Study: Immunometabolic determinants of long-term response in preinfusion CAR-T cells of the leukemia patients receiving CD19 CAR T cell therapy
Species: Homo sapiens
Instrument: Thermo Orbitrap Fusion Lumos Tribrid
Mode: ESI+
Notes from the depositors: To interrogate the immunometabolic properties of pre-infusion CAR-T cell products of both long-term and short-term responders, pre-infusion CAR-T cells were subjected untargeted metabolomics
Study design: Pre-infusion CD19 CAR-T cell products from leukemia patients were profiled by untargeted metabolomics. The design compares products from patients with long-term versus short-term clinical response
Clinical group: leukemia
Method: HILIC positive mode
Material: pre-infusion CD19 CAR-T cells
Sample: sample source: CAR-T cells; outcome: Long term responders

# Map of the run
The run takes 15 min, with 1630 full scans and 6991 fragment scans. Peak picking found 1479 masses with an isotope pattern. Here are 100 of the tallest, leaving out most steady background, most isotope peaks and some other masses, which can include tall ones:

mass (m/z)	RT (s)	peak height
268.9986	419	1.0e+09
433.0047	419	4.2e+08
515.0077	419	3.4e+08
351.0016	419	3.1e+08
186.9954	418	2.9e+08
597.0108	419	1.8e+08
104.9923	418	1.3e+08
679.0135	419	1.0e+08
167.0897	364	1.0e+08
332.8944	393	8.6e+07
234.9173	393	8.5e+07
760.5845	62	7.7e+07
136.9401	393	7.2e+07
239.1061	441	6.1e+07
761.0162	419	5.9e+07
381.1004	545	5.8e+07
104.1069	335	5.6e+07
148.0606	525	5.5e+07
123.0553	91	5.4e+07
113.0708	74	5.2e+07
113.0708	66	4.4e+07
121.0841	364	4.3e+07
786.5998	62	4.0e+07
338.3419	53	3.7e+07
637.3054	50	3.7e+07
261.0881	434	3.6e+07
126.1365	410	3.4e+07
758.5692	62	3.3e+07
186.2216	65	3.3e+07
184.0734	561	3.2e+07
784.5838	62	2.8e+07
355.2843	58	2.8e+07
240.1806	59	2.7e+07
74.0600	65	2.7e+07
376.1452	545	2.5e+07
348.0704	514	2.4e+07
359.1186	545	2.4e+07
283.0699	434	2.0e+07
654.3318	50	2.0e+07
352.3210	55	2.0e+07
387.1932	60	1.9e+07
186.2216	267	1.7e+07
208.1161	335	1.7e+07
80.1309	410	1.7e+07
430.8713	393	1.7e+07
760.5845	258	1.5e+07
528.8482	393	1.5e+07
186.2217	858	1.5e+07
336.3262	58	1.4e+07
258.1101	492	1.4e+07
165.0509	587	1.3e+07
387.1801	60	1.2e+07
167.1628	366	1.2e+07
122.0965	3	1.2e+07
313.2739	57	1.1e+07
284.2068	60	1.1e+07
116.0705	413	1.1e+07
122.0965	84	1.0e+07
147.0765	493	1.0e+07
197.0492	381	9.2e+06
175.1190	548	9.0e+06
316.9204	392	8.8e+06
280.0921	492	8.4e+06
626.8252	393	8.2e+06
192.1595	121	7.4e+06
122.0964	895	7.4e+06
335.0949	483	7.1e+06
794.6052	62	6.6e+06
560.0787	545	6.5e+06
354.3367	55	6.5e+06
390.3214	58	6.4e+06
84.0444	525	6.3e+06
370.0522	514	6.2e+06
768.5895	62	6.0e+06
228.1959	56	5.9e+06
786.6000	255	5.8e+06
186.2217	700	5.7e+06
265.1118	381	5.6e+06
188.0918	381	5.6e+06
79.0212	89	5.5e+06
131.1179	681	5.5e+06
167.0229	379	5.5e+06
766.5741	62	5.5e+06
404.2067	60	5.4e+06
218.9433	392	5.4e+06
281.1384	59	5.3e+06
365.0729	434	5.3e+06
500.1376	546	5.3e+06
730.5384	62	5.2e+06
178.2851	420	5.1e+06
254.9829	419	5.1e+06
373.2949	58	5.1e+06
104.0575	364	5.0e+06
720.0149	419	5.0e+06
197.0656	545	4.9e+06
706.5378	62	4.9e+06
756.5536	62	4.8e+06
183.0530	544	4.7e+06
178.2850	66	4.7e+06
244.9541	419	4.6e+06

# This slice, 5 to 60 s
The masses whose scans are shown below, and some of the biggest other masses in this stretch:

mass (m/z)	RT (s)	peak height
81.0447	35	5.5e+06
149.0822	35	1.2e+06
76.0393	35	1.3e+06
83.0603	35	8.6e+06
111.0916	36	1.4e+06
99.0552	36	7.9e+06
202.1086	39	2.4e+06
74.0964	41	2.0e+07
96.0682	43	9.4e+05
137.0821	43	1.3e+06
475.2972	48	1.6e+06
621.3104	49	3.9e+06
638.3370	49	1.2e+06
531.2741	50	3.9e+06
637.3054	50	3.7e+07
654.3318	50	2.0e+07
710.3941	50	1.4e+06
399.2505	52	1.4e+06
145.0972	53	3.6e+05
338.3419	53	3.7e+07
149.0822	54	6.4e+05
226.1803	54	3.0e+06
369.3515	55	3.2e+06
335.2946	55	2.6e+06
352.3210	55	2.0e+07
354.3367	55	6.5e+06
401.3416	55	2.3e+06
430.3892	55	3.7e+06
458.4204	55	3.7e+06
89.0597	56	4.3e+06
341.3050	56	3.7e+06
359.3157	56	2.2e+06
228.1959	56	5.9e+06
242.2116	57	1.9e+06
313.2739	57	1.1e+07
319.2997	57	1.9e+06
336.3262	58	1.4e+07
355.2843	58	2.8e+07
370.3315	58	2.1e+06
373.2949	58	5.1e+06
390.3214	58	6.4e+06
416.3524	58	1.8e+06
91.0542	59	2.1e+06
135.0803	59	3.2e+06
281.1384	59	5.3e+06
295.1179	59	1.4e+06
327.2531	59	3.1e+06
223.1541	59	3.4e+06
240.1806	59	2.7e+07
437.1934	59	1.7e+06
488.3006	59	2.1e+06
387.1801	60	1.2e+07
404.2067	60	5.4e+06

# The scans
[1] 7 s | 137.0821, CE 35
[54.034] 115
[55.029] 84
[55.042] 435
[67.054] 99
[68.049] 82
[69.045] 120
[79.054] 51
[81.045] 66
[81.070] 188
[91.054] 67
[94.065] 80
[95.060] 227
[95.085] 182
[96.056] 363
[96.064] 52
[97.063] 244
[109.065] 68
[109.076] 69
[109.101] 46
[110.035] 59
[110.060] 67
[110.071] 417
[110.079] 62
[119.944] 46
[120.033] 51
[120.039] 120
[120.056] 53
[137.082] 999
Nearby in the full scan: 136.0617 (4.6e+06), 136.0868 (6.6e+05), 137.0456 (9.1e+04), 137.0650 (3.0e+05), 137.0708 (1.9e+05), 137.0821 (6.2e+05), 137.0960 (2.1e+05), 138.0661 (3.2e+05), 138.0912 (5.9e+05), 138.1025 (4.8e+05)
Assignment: Ion formula C6H9N4+; adduct and structure open. (p = 1.00).
Annotated peaks:
  54.034 = C3H4N+ loss of C3H5N3
  55.029 = C2H3N2+ loss of C4H6N2
  68.049 = C4H6N+ loss of C2H3N3
  69.045 = C3H5N2+ loss of C3H4N2
  81.045 = C4H5N2+ loss of C2H4N2
  95.060 = C5H7N2+ loss of CH2N2
  96.056 = C4H6N3+ loss of C2H3N
  110.071 = C5H8N3+ loss of HCN
  120.056 = C6H6N3+ loss of NH3
  137.082 = C6H9N4+ precursor

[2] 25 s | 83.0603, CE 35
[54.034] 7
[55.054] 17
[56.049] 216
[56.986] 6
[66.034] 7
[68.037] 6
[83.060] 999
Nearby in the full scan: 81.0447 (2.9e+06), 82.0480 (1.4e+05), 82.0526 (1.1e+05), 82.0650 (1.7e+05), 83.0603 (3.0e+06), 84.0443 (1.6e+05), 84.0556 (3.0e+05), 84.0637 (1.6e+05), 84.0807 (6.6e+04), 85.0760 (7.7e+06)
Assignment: Ion formula C4H7N2+; adduct and structure open. (p = 1.00).
Annotated peaks:
  56.049 = C3H6N+ loss of HCN
  83.060 = C4H7N2+ precursor

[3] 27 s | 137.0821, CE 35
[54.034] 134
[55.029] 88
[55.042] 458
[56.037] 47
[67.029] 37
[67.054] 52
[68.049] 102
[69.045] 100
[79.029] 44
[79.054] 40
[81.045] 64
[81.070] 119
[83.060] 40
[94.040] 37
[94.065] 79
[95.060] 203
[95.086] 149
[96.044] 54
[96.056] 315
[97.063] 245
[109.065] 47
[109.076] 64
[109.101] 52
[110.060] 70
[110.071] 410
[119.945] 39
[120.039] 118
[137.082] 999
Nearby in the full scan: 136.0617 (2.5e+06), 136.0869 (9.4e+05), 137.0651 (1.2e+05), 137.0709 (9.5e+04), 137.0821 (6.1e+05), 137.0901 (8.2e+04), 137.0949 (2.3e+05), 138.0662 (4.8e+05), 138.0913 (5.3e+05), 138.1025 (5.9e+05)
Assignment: Ion formula C6H9N4+; adduct and structure open. (p = 1.00).
Annotated peaks:
  54.034 = C3H4N+ loss of C3H5N3
  55.029 = C2H3N2+ loss of C4H6N2
  67.029 = C3H3N2+ loss of C3H6N2
  68.049 = C4H6N+ loss of C2H3N3
  69.045 = C3H5N2+ loss of C3H4N2
  79.029 = C4H3N2+ loss of C2H6N2
  81.045 = C4H5N2+ loss of C2H4N2
  83.060 = C4H7N2+ loss of C2H2N2
  94.040 = C4H4N3+ loss of C2H5N
  95.060 = C5H7N2+ loss of CH2N2
  96.056 = C4H6N3+ loss of C2H3N
  110.071 = C5H8N3+ loss of HCN
  137.082 = C6H9N4+ precursor

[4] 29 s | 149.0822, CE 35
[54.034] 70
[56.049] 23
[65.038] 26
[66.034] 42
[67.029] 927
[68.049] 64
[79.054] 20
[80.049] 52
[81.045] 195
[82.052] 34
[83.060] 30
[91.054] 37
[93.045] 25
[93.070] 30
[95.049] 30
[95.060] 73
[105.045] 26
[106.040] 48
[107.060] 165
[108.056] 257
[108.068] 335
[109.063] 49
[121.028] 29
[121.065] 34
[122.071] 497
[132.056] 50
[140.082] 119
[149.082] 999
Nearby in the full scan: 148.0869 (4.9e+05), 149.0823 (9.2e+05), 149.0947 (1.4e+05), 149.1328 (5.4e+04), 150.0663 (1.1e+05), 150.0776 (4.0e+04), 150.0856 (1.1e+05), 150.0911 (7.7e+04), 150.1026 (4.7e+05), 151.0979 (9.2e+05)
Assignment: Ion formula C7H9N4+; adduct and structure open. (p = 1.00).
Annotated peaks:
  54.034 = C3H4N+ loss of C4H5N3
  66.034 = C4H4N+ loss of C3H5N3
  67.029 = C3H3N2+ loss of C4H6N2
  68.049 = C4H6N+ loss of C3H3N3
  80.049 = C5H6N+ loss of C2H3N3
  81.045 = C4H5N2+ loss of C3H4N2
  95.060 = C5H7N2+ loss of C2H2N2
  106.040 = C5H4N3+ loss of C2H5N
  107.060 = C6H7N2+ loss of CH2N2
  108.056 = C5H6N3+ loss of C2H3N
  108.068 = C6H8N2+•
  122.071 = C6H8N3+ loss of HCN
  132.056 = C7H6N3+ loss of NH3
  149.082 = C7H9N4+ precursor

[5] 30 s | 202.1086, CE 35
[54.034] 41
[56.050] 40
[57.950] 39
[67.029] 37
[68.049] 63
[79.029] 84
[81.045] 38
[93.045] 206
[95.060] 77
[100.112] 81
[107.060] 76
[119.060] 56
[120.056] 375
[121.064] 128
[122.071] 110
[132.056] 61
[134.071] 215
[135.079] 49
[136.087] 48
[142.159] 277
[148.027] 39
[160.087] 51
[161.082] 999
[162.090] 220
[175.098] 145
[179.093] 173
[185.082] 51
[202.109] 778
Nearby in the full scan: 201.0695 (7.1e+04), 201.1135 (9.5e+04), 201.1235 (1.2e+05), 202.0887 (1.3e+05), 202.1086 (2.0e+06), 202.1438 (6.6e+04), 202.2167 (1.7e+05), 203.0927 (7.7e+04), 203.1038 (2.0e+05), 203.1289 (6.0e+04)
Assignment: Ion formula C10H12N5+; adduct and structure open. (p = 0.99).
Annotated peaks:
  54.034 = C3H4N+ loss of C7H8N4
  56.050 = C3H6N+ loss of C7H6N4
  68.049 = C4H6N+ loss of C6H6N4
  79.029 = C4H3N2+ loss of C6H9N3
  93.045 = C5H5N2+ loss of C5H7N3
  95.060 = C5H7N2+ loss of C5H5N3
  107.060 = C6H7N2+ loss of C4H5N3
  119.060 = C7H7N2+ loss of C3H5N3
  120.056 = C6H6N3+ loss of C4H6N2
  121.064 = C6H7N3+•
  122.071 = C6H8N3+ loss of C4H4N2
  132.056 = C7H6N3+ loss of C3H6N2
  134.071 = C7H8N3+ loss of C3H4N2
  136.087 = C7H10N3+ loss of C3H2N2
  160.087 = C9H10N3+ loss of CH2N2
  161.082 = C8H9N4+ loss of C2H3N
  162.090 = C8H10N4+•
  175.098 = C9H11N4+ loss of HCN
  185.082 = C10H9N4+ loss of NH3
  202.109 = C10H12N5+ precursor

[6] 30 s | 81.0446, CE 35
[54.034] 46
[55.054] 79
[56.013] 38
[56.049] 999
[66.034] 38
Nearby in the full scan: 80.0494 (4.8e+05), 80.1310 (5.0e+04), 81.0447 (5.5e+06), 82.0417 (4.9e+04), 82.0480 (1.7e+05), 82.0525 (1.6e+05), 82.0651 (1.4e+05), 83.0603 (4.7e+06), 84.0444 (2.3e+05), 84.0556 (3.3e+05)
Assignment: Ion formula C4H5N2+; adduct and structure open. Possibly formed in the source. Much of the strong signal is not assigned to this ion.

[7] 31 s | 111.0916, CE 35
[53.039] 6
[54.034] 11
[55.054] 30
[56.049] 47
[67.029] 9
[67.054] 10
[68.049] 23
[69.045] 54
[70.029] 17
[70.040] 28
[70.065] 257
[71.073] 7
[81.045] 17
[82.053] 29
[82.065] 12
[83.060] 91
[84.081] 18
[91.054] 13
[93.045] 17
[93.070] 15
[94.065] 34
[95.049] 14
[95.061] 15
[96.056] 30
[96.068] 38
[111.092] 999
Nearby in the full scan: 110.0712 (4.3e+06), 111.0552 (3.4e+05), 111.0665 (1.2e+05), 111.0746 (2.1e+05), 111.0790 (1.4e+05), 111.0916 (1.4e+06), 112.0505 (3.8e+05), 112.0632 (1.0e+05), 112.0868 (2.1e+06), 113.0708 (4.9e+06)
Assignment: Ion formula C6H11N2+; adduct and structure open. (p = 1.00).
Annotated peaks:
  54.034 = C3H4N+ loss of C3H7N
  55.054 = C4H7+ loss of C2H4N2
  56.049 = C3H6N+ loss of C3H5N
  68.049 = C4H6N+ loss of C2H5N
  69.045 = C3H5N2+ loss of C3H6
  70.065 = C4H8N+ loss of C2H3N
  81.045 = C4H5N2+ loss of C2H6
  82.065 = C5H8N+ loss of CH3N
  83.060 = C4H7N2+ loss of C2H4
  84.081 = C5H10N+ loss of HCN
  94.065 = C6H8N+ loss of NH3
  95.061 = C5H7N2+ loss of CH4
  111.092 = C6H11N2+ precursor

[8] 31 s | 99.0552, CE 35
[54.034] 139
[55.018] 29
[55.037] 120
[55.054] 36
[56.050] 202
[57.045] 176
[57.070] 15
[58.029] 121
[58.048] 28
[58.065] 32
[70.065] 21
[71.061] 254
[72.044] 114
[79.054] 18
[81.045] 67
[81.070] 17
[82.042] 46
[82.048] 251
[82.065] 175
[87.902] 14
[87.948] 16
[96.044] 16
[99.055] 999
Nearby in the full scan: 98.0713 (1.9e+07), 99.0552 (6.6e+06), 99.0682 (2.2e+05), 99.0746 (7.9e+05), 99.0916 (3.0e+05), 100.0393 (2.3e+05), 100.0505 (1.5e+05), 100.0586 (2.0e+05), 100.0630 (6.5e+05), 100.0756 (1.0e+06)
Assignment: Ion formula C4H7N2O+; adduct and structure open. (p = 1.00).
Annotated peaks:
  54.034 = C3H4N+ loss of CH3NO
  55.018 = C3H3O+ loss of CH4N2
  56.050 = C3H6N+ loss of HNCO
  57.045 = C2H5N2+ loss of C2H2O
  58.029 = C2H4NO+ loss of C2H3N
  71.061 = C3H7N2+ loss of CO
  72.044 = C3H6NO+ loss of HCN
  81.045 = C4H5N2+ loss of H2O
  99.055 = C4H7N2O+ precursor

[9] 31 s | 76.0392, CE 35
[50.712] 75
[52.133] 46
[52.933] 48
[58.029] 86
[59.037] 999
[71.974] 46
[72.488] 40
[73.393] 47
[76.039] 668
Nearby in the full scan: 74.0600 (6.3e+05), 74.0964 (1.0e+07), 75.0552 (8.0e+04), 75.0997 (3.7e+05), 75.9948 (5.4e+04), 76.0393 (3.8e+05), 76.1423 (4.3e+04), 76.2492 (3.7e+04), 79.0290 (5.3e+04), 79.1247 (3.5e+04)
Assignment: C2H6NO2+; most likely C2H5NO2 as [M+H]+. No structure assigned. (p = 0.80).
Annotated peaks:
  58.029 = C2H4NO+ loss of H2O
  76.039 = C2H6NO2+ precursor
Possible structures for C2H5NO2 [M+H]+ (probability):
  N,N-dihydroxyethenamine, C=CN(O)O 0.24
  Glycine, NCC(=O)O 0.11
  Acetohydroxamic acid, CC(=O)NO 0.09
  Nitroethane, CC[N+](=O)[O-] 0.06
  not listed 0.50

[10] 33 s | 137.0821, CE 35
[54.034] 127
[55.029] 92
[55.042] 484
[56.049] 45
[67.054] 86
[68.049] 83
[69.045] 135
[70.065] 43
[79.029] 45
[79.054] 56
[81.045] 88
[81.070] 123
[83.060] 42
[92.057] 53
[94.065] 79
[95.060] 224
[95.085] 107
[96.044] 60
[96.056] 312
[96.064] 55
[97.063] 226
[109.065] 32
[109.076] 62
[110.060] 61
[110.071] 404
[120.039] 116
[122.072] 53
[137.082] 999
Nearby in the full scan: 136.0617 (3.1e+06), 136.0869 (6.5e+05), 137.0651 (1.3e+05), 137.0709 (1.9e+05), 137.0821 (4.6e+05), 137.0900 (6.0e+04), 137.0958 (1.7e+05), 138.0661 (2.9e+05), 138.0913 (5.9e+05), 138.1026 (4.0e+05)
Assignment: Ion formula C6H9N4+; adduct and structure open. (p = 1.00).
Annotated peaks:
  54.034 = C3H4N+ loss of C3H5N3
  55.029 = C2H3N2+ loss of C4H6N2
  56.049 = C3H6N+ loss of C3H3N3
  68.049 = C4H6N+ loss of C2H3N3
  69.045 = C3H5N2+ loss of C3H4N2
  70.065 = C4H8N+ loss of C2HN3
  79.029 = C4H3N2+ loss of C2H6N2
  81.045 = C4H5N2+ loss of C2H4N2
  83.060 = C4H7N2+ loss of C2H2N2
  95.060 = C5H7N2+ loss of CH2N2
  96.056 = C4H6N3+ loss of C2H3N
  110.071 = C5H8N3+ loss of HCN
  137.082 = C6H9N4+ precursor

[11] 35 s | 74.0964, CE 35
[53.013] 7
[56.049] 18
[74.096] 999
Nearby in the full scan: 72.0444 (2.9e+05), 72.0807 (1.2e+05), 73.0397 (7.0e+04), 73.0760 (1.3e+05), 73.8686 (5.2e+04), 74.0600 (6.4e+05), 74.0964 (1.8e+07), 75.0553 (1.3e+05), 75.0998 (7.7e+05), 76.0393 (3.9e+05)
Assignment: Ion formula probably C4H12N+. A better scan would help confirm this.

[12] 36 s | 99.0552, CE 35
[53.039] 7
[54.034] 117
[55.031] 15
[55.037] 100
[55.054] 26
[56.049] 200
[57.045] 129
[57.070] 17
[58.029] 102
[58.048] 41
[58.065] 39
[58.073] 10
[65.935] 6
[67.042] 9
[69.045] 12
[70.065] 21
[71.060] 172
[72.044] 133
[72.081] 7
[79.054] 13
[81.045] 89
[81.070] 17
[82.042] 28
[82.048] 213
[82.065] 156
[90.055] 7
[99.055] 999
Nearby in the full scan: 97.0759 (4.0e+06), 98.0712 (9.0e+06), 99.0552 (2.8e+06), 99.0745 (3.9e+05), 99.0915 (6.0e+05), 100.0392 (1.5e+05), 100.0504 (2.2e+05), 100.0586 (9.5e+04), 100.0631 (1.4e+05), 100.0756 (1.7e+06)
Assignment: Ion formula C4H7N2O+; adduct and structure open. (p = 1.00).
Annotated peaks:
  54.034 = C3H4N+ loss of CH3NO
  56.049 = C3H6N+ loss of HNCO
  57.045 = C2H5N2+ loss of C2H2O
  58.029 = C2H4NO+ loss of C2H3N
  69.045 = C3H5N2+ loss of CH2O
  71.060 = C3H7N2+ loss of CO
  72.044 = C3H6NO+ loss of HCN
  81.045 = C4H5N2+ loss of H2O
  99.055 = C4H7N2O+ precursor

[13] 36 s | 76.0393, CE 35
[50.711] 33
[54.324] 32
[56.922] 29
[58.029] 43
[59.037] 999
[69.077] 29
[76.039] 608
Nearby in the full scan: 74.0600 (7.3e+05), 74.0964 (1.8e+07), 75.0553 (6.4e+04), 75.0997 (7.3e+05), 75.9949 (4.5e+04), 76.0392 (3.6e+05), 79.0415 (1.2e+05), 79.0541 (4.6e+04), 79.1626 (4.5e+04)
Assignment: C2H6NO2+; most likely C2H5NO2 as [M+H]+. No structure assigned. (p = 0.83).
Annotated peaks:
  58.029 = C2H4NO+ loss of H2O
  76.039 = C2H6NO2+ precursor
Possible structures for C2H5NO2 [M+H]+ (probability):
  N,N-dihydroxyethenamine, C=CN(O)O 0.11
  hydroxy ethanimidate, CC(=N)OO 0.04
  Glycine, NCC(=O)O 0.04
  Acetohydroxamic acid, CC(=O)NO 0.04
  not listed 0.77

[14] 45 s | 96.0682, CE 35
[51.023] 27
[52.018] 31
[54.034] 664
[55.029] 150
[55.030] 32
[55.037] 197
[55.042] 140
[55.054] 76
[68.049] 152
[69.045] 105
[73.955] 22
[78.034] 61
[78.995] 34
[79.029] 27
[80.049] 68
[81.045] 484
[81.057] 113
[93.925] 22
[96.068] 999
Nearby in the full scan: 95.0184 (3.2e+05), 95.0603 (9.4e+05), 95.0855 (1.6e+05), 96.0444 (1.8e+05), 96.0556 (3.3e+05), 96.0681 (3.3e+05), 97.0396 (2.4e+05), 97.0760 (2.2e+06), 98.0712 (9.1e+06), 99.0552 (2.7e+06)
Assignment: Small ions: 81.045 C4H5N2+, 80.049 C5H6N+, 69.045 C3H5N2+, 68.049 C4H6N+, 55.054 C4H7+, 55.029 C2H3N2+, 54.034 C3H4N+. No formula scored well. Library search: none. The spectrum may be mixed.

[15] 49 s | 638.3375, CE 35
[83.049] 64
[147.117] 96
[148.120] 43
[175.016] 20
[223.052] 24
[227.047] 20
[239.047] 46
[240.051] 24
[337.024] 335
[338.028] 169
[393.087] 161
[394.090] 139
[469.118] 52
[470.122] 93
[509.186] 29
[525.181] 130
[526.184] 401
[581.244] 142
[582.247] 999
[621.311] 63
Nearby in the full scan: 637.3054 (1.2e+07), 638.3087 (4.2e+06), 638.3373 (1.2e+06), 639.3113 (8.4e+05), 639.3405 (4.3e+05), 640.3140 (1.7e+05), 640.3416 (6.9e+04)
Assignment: Ion formula C33H54NO7P2+; adduct and structure open. Another ion of the same compound would help confirm this. Much of the strong signal is not assigned to this ion. The spectrum may be mixed.

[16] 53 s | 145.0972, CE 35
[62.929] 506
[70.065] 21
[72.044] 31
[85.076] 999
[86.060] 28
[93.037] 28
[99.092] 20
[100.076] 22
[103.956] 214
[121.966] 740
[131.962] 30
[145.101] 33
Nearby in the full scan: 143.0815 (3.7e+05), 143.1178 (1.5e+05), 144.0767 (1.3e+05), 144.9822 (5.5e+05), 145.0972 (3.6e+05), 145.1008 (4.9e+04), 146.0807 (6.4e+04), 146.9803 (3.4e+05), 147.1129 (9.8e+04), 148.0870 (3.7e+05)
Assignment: Ion formula probably C6H13N2O2+. Another ion of the same compound would help confirm this. Much of the strong signal is not assigned to this ion. The spectrum may be mixed.

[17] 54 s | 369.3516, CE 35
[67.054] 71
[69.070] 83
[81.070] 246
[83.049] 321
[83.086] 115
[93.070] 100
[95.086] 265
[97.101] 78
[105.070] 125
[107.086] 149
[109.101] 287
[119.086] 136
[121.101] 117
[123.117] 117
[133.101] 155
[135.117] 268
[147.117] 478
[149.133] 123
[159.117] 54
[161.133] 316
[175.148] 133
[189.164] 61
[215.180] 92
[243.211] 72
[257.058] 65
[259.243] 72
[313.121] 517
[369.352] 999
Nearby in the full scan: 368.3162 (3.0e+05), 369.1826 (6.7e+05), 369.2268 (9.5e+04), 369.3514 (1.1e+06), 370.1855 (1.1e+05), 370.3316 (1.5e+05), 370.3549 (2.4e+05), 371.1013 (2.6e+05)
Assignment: Ion formula C27H45+; adduct and structure open. (p = 0.99).
Annotated peaks:
  67.054 = C5H7+
  69.070 = C5H9+
  81.070 = C6H9+
  83.086 = C6H11+
  93.070 = C7H9+
  95.086 = C7H11+
  97.101 = C7H13+
  105.070 = C8H9+
  107.086 = C8H11+
  109.101 = C8H13+
  119.086 = C9H11+
  121.101 = C9H13+
  123.117 = C9H15+
  133.101 = C10H13+
  135.117 = C10H15+
  147.117 = C11H15+
  149.133 = C11H17+
  159.117 = C12H15+
  161.133 = C12H17+
  175.148 = C13H19+ loss of C14H26
  189.164 = C14H21+ loss of C13H24
  215.180 = C16H23+ loss of C11H22
  243.211 = C18H27+ loss of C9H18
  259.243 = C19H31+ loss of C8H14
  369.352 = C27H45+ precursor

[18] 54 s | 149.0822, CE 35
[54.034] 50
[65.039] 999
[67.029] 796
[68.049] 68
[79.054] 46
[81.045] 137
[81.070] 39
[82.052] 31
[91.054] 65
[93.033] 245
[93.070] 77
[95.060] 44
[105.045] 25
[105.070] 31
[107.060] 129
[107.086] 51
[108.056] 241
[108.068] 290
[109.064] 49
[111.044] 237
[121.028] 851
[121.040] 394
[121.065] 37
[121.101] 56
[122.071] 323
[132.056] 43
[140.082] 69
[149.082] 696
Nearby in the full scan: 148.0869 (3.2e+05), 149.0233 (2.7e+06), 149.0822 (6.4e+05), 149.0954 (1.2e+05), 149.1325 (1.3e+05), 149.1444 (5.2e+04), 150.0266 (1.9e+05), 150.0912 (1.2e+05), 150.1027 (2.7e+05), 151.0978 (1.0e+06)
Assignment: C7H9N4+; most likely C7H8N4 as [M+H]+. No structure assigned. (p = 0.84) The spectrum may be mixed.
Annotated peaks:
  54.034 = C3H4N+ loss of C4H5N3
  65.039 = C5H5+ loss of C2H4N4
  67.029 = C3H3N2+ loss of C4H6N2
  68.049 = C4H6N+ loss of C3H3N3
  81.045 = C4H5N2+ loss of C3H4N2
  95.060 = C5H7N2+ loss of C2H2N2
  107.060 = C6H7N2+ loss of CH2N2
  108.056 = C5H6N3+ loss of C2H3N
  108.068 = C6H8N2+•
  122.071 = C6H8N3+ loss of HCN
  132.056 = C7H6N3+ loss of NH3
  149.082 = C7H9N4+ precursor
Possible structures for C7H8N4 [M+H]+ (probability):
  5,7-dimethyl-[1,2,4]triazolo[1,5-a]pyrimidine, Cc1cc(C)n2ncnc2n1 0.06
  (4,6-Dimethylpyrimidin-2-yl)cyanamide, Cc1cc(C)nc(NC#N)n1 0.06
  5,7-Dimethyl-[1,2,4]triazolo[4,3-a]pyrimidine, Cc1cc(C)n2cnnc2n1 0.04
  not listed 0.84

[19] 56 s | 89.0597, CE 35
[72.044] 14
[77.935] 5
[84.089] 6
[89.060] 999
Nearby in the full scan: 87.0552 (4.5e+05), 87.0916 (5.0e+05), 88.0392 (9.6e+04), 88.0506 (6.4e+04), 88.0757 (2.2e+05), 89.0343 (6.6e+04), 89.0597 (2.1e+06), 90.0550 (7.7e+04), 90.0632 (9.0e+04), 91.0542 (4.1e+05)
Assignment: Ion formula probably C4H9O2+. Possibly formed in the source.

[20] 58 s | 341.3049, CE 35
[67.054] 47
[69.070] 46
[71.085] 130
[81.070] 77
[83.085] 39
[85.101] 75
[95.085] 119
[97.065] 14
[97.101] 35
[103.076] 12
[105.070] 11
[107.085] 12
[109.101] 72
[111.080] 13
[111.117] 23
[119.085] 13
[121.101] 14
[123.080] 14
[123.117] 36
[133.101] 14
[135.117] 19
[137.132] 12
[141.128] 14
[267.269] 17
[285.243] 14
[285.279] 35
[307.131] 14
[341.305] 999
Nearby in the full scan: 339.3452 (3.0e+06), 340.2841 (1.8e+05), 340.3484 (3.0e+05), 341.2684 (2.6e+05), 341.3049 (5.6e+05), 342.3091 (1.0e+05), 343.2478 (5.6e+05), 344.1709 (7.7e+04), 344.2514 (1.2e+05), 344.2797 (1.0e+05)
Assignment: Probably MG 18:0, C21H42O4, as [M+H-H2O]+. (p = 0.88).
Annotated peaks:
  67.054 = C5H7+
  69.070 = C5H9+
  71.085 = C5H11+
  81.070 = C6H9+
  83.085 = C6H11+
  85.101 = C6H13+
  95.085 = C7H11+
  97.065 = C6H9O+
  97.101 = C7H13+
  103.076 = C5H11O2+
  105.070 = C8H9+
  107.085 = C8H11+
  109.101 = C8H13+
  111.080 = C7H11O+
  111.117 = C8H15+
  119.085 = C9H11+
  121.101 = C9H13+
  123.080 = C8H11O+
  123.117 = C9H15+
  133.101 = C10H13+
  135.117 = C10H15+
  137.132 = C10H17+
  141.128 = C9H17O+
  267.269 = C18H35O+ loss of C3H6O2
  285.243 = C17H33O3+ loss of C4H8
  285.279 = C18H37O2+ loss of C3H4O
  341.305 = C21H41O3+ precursor

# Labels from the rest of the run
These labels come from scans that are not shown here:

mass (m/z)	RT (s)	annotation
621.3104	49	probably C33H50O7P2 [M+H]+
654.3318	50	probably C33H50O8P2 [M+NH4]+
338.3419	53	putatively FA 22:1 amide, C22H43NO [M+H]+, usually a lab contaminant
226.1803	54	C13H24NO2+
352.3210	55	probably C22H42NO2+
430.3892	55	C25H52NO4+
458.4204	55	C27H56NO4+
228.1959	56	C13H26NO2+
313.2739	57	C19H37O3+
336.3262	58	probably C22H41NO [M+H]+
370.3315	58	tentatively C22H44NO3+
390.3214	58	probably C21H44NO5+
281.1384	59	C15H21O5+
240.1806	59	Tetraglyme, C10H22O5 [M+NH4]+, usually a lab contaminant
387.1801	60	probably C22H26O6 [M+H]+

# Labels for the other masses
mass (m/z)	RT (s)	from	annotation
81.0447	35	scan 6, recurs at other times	probably C4H5N2+ (the spectrum may be mixed) (perhaps background, or a peak's tail)
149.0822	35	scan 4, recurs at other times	C7H9N4+ (perhaps background, or a peak's tail)
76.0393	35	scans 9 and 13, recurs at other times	probably C2H5NO2 [M+H]+ (perhaps background, or a peak's tail)
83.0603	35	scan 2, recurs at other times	C4H7N2+ (perhaps background, or a peak's tail)
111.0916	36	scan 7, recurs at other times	C6H11N2+ (perhaps background, or a peak's tail)
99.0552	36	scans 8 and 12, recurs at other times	C4H7N2O+ (perhaps background, or a peak's tail)
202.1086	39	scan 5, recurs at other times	C10H12N5+ (perhaps background, or a peak's tail)
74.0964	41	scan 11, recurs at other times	tentatively C4H12N+ (perhaps background, or a peak's tail)
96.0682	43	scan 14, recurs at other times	unknown (perhaps background, or a peak's tail)
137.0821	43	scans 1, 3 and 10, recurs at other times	C6H9N4+ (perhaps background, or a peak's tail)
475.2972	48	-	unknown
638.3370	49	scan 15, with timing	probably [M+NH4]+ of the molecule that gives 621.3104 (C33H50O7P2)
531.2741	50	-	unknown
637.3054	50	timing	probably [M+H]+ of the molecule that gives 654.3318 (C33H50O8P2)
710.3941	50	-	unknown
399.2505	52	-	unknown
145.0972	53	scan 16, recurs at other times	tentatively C6H13N2O2+ (the spectrum may be mixed) (perhaps background, or a peak's tail)
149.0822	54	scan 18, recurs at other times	probably C7H8N4 [M+H]+ (the spectrum may be mixed) (perhaps background, or a peak's tail)
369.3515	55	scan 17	C27H45+
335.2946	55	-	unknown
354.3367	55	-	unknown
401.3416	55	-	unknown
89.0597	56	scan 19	tentatively C4H9O2+
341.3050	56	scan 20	likely MG 18:0, C21H42O4 [M+H-H2O]+
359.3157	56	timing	probably [M+H]+ of the molecule that gives 341.3050 (likely MG 18:0)
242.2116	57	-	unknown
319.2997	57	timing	probably [M+H-NH3]+ of the molecule that gives 336.3262 (C22H41NO)
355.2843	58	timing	probably [M+H-H2O]+ of the molecule that gives 390.3214 (C21H40O5)
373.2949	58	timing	probably [M+H]+ of the molecule that gives 390.3214 (C21H40O5)
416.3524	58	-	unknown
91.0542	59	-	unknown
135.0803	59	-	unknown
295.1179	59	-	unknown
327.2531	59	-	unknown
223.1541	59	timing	probably [M+H]+ of the molecule that gives 240.1806 (Tetraglyme), usually a lab contaminant
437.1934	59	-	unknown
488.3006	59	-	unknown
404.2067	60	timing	probably [M+NH4]+ of the molecule that gives 387.1801 (C22H26O6)

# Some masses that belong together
- At 49 s, 2 masses probably come from one molecule, C33H50O7P2: 621.3104 [M+H]+ and 638.3370 [M+NH4]+.
- At 50 s, 2 masses probably come from one molecule, C33H50O8P2: 654.3318 [M+NH4]+ and 637.3054 [M+H]+.
- At 56 s, 2 masses probably come from one molecule, likely MG 18:0 (C21H42O4): 341.3050 [M+H-H2O]+ and 359.3157 [M+H]+.
- At 58 s, 2 masses probably come from one molecule, C22H41NO: 336.3262 [M+H]+ and 319.2997 [M+H-NH3]+.
- At 58 s, 3 masses probably come from one molecule, C21H40O5: 390.3214 [M+NH4]+, 373.2949 [M+H]+ and 355.2843 [M+H-H2O]+.
- At 59 s, 2 masses probably come from one molecule, Tetraglyme (C10H22O5), usually a lab contaminant: 240.1806 [M+NH4]+ and 223.1541 [M+H]+.
- At 60 s, 2 masses probably come from one molecule, C22H26O6: 387.1801 [M+H]+ and 404.2067 [M+NH4]+.